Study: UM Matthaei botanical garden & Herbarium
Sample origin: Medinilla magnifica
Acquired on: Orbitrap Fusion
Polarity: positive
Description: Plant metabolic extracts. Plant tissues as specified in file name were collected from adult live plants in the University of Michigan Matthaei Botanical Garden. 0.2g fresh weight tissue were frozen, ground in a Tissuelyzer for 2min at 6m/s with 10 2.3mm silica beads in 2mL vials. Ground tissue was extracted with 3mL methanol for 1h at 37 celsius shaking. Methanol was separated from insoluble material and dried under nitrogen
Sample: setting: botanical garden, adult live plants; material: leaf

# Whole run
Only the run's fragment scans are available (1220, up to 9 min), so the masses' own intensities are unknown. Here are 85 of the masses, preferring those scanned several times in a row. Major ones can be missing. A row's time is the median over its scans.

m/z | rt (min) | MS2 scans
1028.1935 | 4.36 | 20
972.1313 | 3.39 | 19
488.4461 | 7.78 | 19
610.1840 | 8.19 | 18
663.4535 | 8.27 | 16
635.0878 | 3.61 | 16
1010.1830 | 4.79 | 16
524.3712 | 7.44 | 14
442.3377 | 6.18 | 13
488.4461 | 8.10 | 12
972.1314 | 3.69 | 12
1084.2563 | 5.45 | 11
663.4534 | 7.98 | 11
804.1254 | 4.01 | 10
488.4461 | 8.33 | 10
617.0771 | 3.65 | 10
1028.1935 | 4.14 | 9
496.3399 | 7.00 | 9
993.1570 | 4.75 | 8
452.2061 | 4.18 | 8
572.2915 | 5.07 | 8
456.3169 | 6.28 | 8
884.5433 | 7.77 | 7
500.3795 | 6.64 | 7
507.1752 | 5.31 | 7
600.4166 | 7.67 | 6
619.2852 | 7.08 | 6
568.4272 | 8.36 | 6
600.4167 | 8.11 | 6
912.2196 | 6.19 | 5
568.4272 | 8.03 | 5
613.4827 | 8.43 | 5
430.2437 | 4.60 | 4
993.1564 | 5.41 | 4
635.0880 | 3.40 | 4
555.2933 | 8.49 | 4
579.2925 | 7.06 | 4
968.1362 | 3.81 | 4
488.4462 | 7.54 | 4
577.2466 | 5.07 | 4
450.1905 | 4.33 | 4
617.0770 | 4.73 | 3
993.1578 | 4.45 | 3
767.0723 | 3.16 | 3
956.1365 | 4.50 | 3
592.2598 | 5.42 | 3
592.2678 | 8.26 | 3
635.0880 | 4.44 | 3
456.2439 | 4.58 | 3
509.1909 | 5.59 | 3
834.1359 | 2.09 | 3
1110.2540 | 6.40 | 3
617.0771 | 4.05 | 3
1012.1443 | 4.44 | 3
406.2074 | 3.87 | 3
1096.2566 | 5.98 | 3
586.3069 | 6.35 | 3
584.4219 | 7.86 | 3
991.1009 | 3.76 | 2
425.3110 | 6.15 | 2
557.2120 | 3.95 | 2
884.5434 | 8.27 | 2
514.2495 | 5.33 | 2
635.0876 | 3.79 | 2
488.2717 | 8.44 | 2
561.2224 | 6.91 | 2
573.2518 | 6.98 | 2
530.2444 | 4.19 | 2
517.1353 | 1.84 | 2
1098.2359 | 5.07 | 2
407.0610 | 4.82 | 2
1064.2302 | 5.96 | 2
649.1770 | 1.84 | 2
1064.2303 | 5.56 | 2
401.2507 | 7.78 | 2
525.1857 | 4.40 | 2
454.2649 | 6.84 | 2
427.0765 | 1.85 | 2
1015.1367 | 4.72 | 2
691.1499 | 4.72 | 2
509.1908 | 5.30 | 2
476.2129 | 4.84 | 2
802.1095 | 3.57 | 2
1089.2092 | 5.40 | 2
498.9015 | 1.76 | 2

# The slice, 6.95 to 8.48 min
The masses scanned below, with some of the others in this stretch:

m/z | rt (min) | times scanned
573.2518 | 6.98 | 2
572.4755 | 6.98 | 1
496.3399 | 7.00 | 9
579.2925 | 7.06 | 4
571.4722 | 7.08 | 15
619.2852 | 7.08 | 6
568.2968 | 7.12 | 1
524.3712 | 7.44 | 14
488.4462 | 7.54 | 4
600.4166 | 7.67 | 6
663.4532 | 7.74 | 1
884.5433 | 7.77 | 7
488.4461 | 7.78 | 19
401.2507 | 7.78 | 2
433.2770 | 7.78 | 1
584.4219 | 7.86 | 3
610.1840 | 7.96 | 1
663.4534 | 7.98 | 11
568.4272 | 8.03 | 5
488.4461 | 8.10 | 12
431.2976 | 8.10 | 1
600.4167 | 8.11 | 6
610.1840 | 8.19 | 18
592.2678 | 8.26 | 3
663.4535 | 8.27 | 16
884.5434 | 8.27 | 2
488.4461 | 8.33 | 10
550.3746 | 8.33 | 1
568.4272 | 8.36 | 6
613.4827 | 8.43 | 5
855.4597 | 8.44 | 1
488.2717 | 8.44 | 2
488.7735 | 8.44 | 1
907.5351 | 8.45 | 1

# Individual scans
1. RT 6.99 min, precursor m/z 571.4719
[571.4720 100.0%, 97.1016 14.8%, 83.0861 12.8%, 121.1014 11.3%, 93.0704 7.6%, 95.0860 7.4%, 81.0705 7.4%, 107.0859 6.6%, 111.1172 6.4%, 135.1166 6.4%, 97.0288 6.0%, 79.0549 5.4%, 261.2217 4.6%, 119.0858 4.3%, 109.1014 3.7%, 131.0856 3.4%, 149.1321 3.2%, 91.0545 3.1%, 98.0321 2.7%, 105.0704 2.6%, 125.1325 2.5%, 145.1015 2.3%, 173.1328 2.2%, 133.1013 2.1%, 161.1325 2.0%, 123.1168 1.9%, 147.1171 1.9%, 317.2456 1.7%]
Ion formula probably C37H63O4+.
Peak assignments:
79.0549: C6H7+
81.0705: C6H9+
83.0861: C6H11+
91.0545: C7H7+
93.0704: C7H9+
95.0860: C7H11+
97.0288: C5H5O2+
97.1016: C7H13+
105.0704: C8H9+
107.0859: C8H11+
109.1014: C8H13+
111.1172: C8H15+
119.0858: C9H11+
121.1014: C9H13+
123.1168: C9H15+
125.1325: C9H17+
131.0856: C10H11+
133.1013: C10H13+
135.1166: C10H15+
145.1015: C11H13+
147.1171: C11H15+
149.1321: C11H17+
161.1325: C12H17+
173.1328: C13H17+
261.2217: C18H29O+
571.4720: C37H63O4+ (precursor)

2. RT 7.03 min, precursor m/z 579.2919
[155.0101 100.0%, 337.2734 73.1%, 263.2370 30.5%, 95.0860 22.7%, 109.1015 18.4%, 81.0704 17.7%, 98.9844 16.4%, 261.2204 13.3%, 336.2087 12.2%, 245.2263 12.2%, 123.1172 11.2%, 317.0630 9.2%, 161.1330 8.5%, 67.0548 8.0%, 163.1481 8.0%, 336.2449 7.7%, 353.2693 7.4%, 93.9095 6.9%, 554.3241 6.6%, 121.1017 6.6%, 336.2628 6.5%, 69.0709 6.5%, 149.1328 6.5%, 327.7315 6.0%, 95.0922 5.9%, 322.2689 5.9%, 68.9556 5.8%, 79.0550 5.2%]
Ion formula probably C27H48O11P+. Class: Glycerophospholipids.
Peak assignments:
67.0548: C5H7+
69.0709: C5H9+
79.0550: C6H7+
81.0704: C6H9+
95.0860: C7H11+
98.9844: H4O4P+
109.1015: C8H13+
121.1017: C9H13+
123.1172: C9H15+
149.1328: C11H17+
155.0101: C3H8O5P+
161.1330: C12H17+
163.1481: C12H19+
245.2263: C18H29+
261.2204: C18H29O+
263.2370: C18H31O+
317.0630: C9H18O10P+
337.2734: C21H37O3+
353.2693: C21H37O4+

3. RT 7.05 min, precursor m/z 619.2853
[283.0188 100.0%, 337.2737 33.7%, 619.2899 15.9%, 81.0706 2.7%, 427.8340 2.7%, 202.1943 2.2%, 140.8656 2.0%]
Probably LPI 18:2, C27H49O12P, as [M+Na]+. A better scan would help confirm this.
Peak assignments:
283.0188: C6H13NaO9P+
337.2737: C21H37O3+
619.2899: C27H49NaO12P+ (precursor)

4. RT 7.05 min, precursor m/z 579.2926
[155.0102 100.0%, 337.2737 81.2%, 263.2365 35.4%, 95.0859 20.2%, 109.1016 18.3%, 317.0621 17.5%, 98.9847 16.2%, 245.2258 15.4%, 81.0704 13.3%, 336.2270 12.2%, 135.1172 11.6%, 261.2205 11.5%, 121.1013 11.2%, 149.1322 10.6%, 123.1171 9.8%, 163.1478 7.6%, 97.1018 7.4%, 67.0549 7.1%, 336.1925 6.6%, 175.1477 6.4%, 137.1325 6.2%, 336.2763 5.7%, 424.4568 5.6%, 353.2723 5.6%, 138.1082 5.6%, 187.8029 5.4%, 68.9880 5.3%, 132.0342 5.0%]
Ion formula probably C27H48O11P+. Class: Glycerophospholipids.
Peak assignments:
67.0549: C5H7+
81.0704: C6H9+
95.0859: C7H11+
97.1018: C7H13+
98.9847: H4O4P+
109.1016: C8H13+
121.1013: C9H13+
123.1171: C9H15+
135.1172: C10H15+
137.1325: C10H17+
149.1322: C11H17+
155.0102: C3H8O5P+
163.1478: C12H19+
175.1477: C13H19+
245.2258: C18H29+
261.2205: C18H29O+
263.2365: C18H31O+
317.0621: C9H18O10P+
337.2737: C21H37O3+

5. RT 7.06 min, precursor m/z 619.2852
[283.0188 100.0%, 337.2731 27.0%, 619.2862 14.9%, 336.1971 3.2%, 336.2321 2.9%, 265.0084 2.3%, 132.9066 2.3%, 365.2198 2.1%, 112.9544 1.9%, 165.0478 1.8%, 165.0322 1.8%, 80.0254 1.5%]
Probably LPI 18:2, C27H49O12P, as [M+Na]+.
Peak assignments:
283.0188: C6H13NaO9P+
619.2862: C27H49NaO12P+ (precursor)

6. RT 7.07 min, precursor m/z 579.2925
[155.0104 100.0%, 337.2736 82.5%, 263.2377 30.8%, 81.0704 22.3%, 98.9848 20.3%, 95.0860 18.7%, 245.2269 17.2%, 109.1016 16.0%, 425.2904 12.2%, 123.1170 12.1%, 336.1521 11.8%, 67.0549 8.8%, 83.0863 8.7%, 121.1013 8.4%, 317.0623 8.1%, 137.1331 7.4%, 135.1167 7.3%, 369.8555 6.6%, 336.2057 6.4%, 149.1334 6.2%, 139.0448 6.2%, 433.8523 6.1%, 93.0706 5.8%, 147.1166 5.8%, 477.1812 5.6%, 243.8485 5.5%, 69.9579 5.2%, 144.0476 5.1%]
Ion formula probably C27H48O11P+. Class: Glycerophospholipids.
Peak assignments:
67.0549: C5H7+
81.0704: C6H9+
83.0863: C6H11+
93.0706: C7H9+
95.0860: C7H11+
98.9848: H4O4P+
109.1016: C8H13+
121.1013: C9H13+
123.1170: C9H15+
135.1167: C10H15+
137.1331: C10H17+
147.1166: C11H15+
149.1334: C11H17+
155.0104: C3H8O5P+
245.2269: C18H29+
263.2377: C18H31O+
317.0623: C9H18O10P+
337.2736: C21H37O3+
425.2904: C24H41O6+ loss of C3H7O5P

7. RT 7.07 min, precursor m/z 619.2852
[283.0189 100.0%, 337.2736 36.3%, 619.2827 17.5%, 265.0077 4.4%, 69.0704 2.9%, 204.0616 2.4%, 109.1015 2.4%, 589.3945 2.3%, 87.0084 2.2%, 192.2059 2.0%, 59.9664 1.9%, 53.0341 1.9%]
Probably LPI 18:2, C27H49O12P, as [M+Na]+.
Peak assignments:
265.0077: C6H11NaO8P+
283.0189: C6H13NaO9P+
337.2736: C21H37O3+
619.2827: C27H49NaO12P+ (precursor)

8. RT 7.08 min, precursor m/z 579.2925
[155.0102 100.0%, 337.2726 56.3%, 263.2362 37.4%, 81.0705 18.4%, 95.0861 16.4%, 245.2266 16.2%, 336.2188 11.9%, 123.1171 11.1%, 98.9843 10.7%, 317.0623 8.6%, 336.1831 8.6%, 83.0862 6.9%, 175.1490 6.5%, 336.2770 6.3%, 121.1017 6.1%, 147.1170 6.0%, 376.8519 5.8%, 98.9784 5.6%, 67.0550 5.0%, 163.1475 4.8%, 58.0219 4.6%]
Ion formula probably C27H48O11P+. Class: Glycerophospholipids.
Peak assignments:
67.0550: C5H7+
81.0705: C6H9+
83.0862: C6H11+
95.0861: C7H11+
98.9843: H4O4P+
121.1017: C9H13+
123.1171: C9H15+
147.1170: C11H15+
155.0102: C3H8O5P+
163.1475: C12H19+
175.1490: C13H19+
245.2266: C18H29+
263.2362: C18H31O+
317.0623: C9H18O10P+
337.2726: C21H37O3+

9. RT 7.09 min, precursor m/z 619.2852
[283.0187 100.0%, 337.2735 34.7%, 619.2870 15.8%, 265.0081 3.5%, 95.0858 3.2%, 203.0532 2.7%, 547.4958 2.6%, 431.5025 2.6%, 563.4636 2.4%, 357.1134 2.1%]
Probably LPI 18:2, C27H49O12P, as [M+Na]+.
Peak assignments:
283.0187: C6H13NaO9P+
337.2735: C21H37O3+
619.2870: C27H49NaO12P+ (precursor)

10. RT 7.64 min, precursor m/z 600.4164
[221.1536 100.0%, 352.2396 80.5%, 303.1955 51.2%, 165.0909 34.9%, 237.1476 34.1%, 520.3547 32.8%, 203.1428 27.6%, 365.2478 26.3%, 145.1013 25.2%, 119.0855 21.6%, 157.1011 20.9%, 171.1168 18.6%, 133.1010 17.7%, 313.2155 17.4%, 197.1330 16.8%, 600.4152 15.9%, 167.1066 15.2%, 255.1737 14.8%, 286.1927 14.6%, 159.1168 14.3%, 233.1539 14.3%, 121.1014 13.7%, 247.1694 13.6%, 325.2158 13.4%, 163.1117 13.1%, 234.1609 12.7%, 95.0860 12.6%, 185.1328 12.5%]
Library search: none. Ranked ion formulas (unconfirmed): C36H59NO4P+, score 0.11. Fragments with one fitting formula: 171.1168 C13H15+, 159.1168 C12H15+, 157.1011 C12H13+, 145.1013 C11H13+, 133.1010 C10H13+, 121.1014 C9H13+, 119.0855 C9H11+, 95.0860 C7H11+.

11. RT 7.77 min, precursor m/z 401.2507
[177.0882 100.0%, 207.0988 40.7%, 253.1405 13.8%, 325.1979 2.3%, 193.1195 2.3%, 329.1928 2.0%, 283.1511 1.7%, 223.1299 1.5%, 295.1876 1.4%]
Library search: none. Ranked ion formulas (unconfirmed): C19H38NaO7+, score 0.35.

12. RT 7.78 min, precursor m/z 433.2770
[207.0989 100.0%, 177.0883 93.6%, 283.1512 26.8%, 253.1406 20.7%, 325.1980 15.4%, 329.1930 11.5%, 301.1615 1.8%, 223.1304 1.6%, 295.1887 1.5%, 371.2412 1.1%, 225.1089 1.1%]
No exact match. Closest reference: a known compound, COCN(CO)c1nc(N(COC)COC)nc(N(COC)COC)n1 ([M+H]+ 377.2143), shifted by +56.0626 (+C4H8). (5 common, 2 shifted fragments) Likely C18H36N6O6, observed as [M+H]+. The scaffold is a hypothesis.
Peak assignments:
177.0883: C7H9N6+
207.0989: C8H11N6O+
253.1406: C9H21N2O6+ loss of C9H16N4
301.1615: C11H21N6O4+ loss of C7H16O2

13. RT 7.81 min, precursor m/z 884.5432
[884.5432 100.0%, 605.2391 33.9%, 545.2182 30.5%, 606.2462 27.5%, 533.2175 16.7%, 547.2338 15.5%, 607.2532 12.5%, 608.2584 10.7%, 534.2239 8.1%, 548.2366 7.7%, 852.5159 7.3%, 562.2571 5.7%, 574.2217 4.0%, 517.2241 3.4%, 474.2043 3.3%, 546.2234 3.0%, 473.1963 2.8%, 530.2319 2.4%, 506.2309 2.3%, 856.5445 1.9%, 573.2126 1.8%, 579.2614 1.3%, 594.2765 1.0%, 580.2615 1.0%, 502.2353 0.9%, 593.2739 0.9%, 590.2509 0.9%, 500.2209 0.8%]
Ion formula probably C55H71N4O6+. The selected precursor is its M+1 isotope peak.

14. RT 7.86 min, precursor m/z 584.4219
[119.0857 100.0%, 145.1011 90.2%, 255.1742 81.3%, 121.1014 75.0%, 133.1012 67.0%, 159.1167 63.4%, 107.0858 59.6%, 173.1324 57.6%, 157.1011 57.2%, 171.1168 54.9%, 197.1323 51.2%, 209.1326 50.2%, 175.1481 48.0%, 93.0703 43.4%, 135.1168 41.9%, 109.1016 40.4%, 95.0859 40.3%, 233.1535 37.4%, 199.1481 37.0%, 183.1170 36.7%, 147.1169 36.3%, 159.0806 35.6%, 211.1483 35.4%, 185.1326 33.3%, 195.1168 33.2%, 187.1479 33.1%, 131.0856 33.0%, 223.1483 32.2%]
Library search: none. Ranked ion formulas (unconfirmed): C36H59NO3P+, score 0.08. Fragments with one fitting formula: 173.1324 C13H17+, 171.1168 C13H15+, 159.1167 C12H15+, 157.1011 C12H13+, 147.1169 C11H15+, 145.1011 C11H13+, 135.1168 C10H15+, 133.1012 C10H13+, 131.0856 C10H11+, 121.1014 C9H13+, 119.0857 C9H11+, 109.1016 C8H13+, 107.0858 C8H11+, 95.0859 C7H11+, 93.0703 C7H9+.

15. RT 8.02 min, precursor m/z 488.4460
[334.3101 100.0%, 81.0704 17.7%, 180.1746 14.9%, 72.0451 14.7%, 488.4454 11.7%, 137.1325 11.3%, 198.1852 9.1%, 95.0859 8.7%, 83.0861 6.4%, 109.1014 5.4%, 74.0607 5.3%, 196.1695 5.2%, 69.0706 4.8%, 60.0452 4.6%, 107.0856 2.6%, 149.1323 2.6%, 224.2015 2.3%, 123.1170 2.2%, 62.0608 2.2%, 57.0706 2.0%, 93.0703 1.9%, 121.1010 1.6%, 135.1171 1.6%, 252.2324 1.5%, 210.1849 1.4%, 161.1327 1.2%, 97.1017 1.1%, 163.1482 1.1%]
Ion formula probably C32H58NO2+.
Peak assignments:
60.0452: C2H6NO+
69.0706: C5H9+
72.0451: C3H6NO+
74.0607: C3H8NO+
81.0704: C6H9+
83.0861: C6H11+
95.0859: C7H11+
109.1014: C8H13+
137.1325: C10H17+
180.1746: C12H22N+
196.1695: C12H22NO+
198.1852: C12H24NO+
334.3101: C22H40NO+ loss of C10H18O
488.4454: C32H58NO2+ (precursor)

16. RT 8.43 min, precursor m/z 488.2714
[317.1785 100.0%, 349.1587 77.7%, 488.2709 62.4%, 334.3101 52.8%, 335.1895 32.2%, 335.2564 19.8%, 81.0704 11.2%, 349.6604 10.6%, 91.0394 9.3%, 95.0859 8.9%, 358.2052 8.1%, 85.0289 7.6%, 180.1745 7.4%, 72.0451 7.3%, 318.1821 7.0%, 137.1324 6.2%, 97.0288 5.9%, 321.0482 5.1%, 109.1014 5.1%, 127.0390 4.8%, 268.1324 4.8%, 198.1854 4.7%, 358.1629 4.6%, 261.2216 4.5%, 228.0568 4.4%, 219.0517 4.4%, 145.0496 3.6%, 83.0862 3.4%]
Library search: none. No formula scored well. Fragments with one fitting formula: 137.1324 C10H17+, 109.1014 C8H13+, 97.0288 C5H5O2+, 95.0859 C7H11+, 91.0394 C3H7O3+, 85.0289 C4H5O2+, 81.0704 C6H9+, 72.0451 C3H6NO+.

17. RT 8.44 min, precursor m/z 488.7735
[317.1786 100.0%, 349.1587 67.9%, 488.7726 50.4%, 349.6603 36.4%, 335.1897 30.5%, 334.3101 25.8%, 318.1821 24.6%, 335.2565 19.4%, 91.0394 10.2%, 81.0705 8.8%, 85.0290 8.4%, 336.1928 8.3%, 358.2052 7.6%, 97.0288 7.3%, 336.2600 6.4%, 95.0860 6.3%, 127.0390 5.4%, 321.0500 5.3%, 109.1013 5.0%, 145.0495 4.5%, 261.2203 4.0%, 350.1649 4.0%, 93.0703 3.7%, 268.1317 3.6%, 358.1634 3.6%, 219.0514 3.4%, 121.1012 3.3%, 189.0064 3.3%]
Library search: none. No formula scored well. Fragments with one fitting formula: 127.0390 C6H7O3+, 109.1013 C8H13+, 97.0288 C5H5O2+, 95.0860 C7H11+, 91.0394 C3H7O3+, 85.0290 C4H5O2+, 81.0705 C6H9+.

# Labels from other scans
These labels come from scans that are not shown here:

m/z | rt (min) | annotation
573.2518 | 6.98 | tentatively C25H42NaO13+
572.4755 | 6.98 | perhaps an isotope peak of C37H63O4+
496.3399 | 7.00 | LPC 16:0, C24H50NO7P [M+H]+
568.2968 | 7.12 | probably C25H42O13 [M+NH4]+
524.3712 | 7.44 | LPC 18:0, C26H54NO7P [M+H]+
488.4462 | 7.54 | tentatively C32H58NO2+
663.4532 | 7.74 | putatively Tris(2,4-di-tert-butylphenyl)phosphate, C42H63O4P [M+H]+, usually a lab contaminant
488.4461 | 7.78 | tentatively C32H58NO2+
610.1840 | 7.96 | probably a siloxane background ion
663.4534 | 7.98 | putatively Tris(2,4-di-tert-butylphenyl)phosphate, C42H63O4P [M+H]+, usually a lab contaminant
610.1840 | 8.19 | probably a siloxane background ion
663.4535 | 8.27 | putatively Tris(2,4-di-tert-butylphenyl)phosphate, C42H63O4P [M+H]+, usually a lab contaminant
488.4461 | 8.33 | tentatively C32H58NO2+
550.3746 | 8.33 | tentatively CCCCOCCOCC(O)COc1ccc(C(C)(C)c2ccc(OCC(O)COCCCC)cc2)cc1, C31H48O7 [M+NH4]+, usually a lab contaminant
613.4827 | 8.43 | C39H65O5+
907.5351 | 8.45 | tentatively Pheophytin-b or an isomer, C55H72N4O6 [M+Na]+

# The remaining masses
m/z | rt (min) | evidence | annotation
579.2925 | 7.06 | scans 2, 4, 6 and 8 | tentatively C27H48O11P+
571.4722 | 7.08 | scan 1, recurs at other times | tentatively C37H63O4+ (perhaps background, or a peak's tail)
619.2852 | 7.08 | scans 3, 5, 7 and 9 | likely LPI 18:2, C27H49O12P [M+Na]+
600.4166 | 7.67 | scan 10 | not assigned
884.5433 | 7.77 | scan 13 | perhaps an isotope peak of C55H71N4O6+
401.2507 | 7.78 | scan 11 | not assigned
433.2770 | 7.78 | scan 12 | probably C18H36N6O6 [M+H]+
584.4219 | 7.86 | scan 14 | not assigned
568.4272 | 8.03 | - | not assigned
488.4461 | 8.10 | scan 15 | tentatively C32H58NO2+
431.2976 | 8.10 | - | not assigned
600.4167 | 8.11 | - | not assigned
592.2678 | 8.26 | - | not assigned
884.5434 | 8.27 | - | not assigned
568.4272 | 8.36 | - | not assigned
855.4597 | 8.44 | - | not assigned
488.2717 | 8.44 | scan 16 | not assigned
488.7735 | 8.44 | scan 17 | not assigned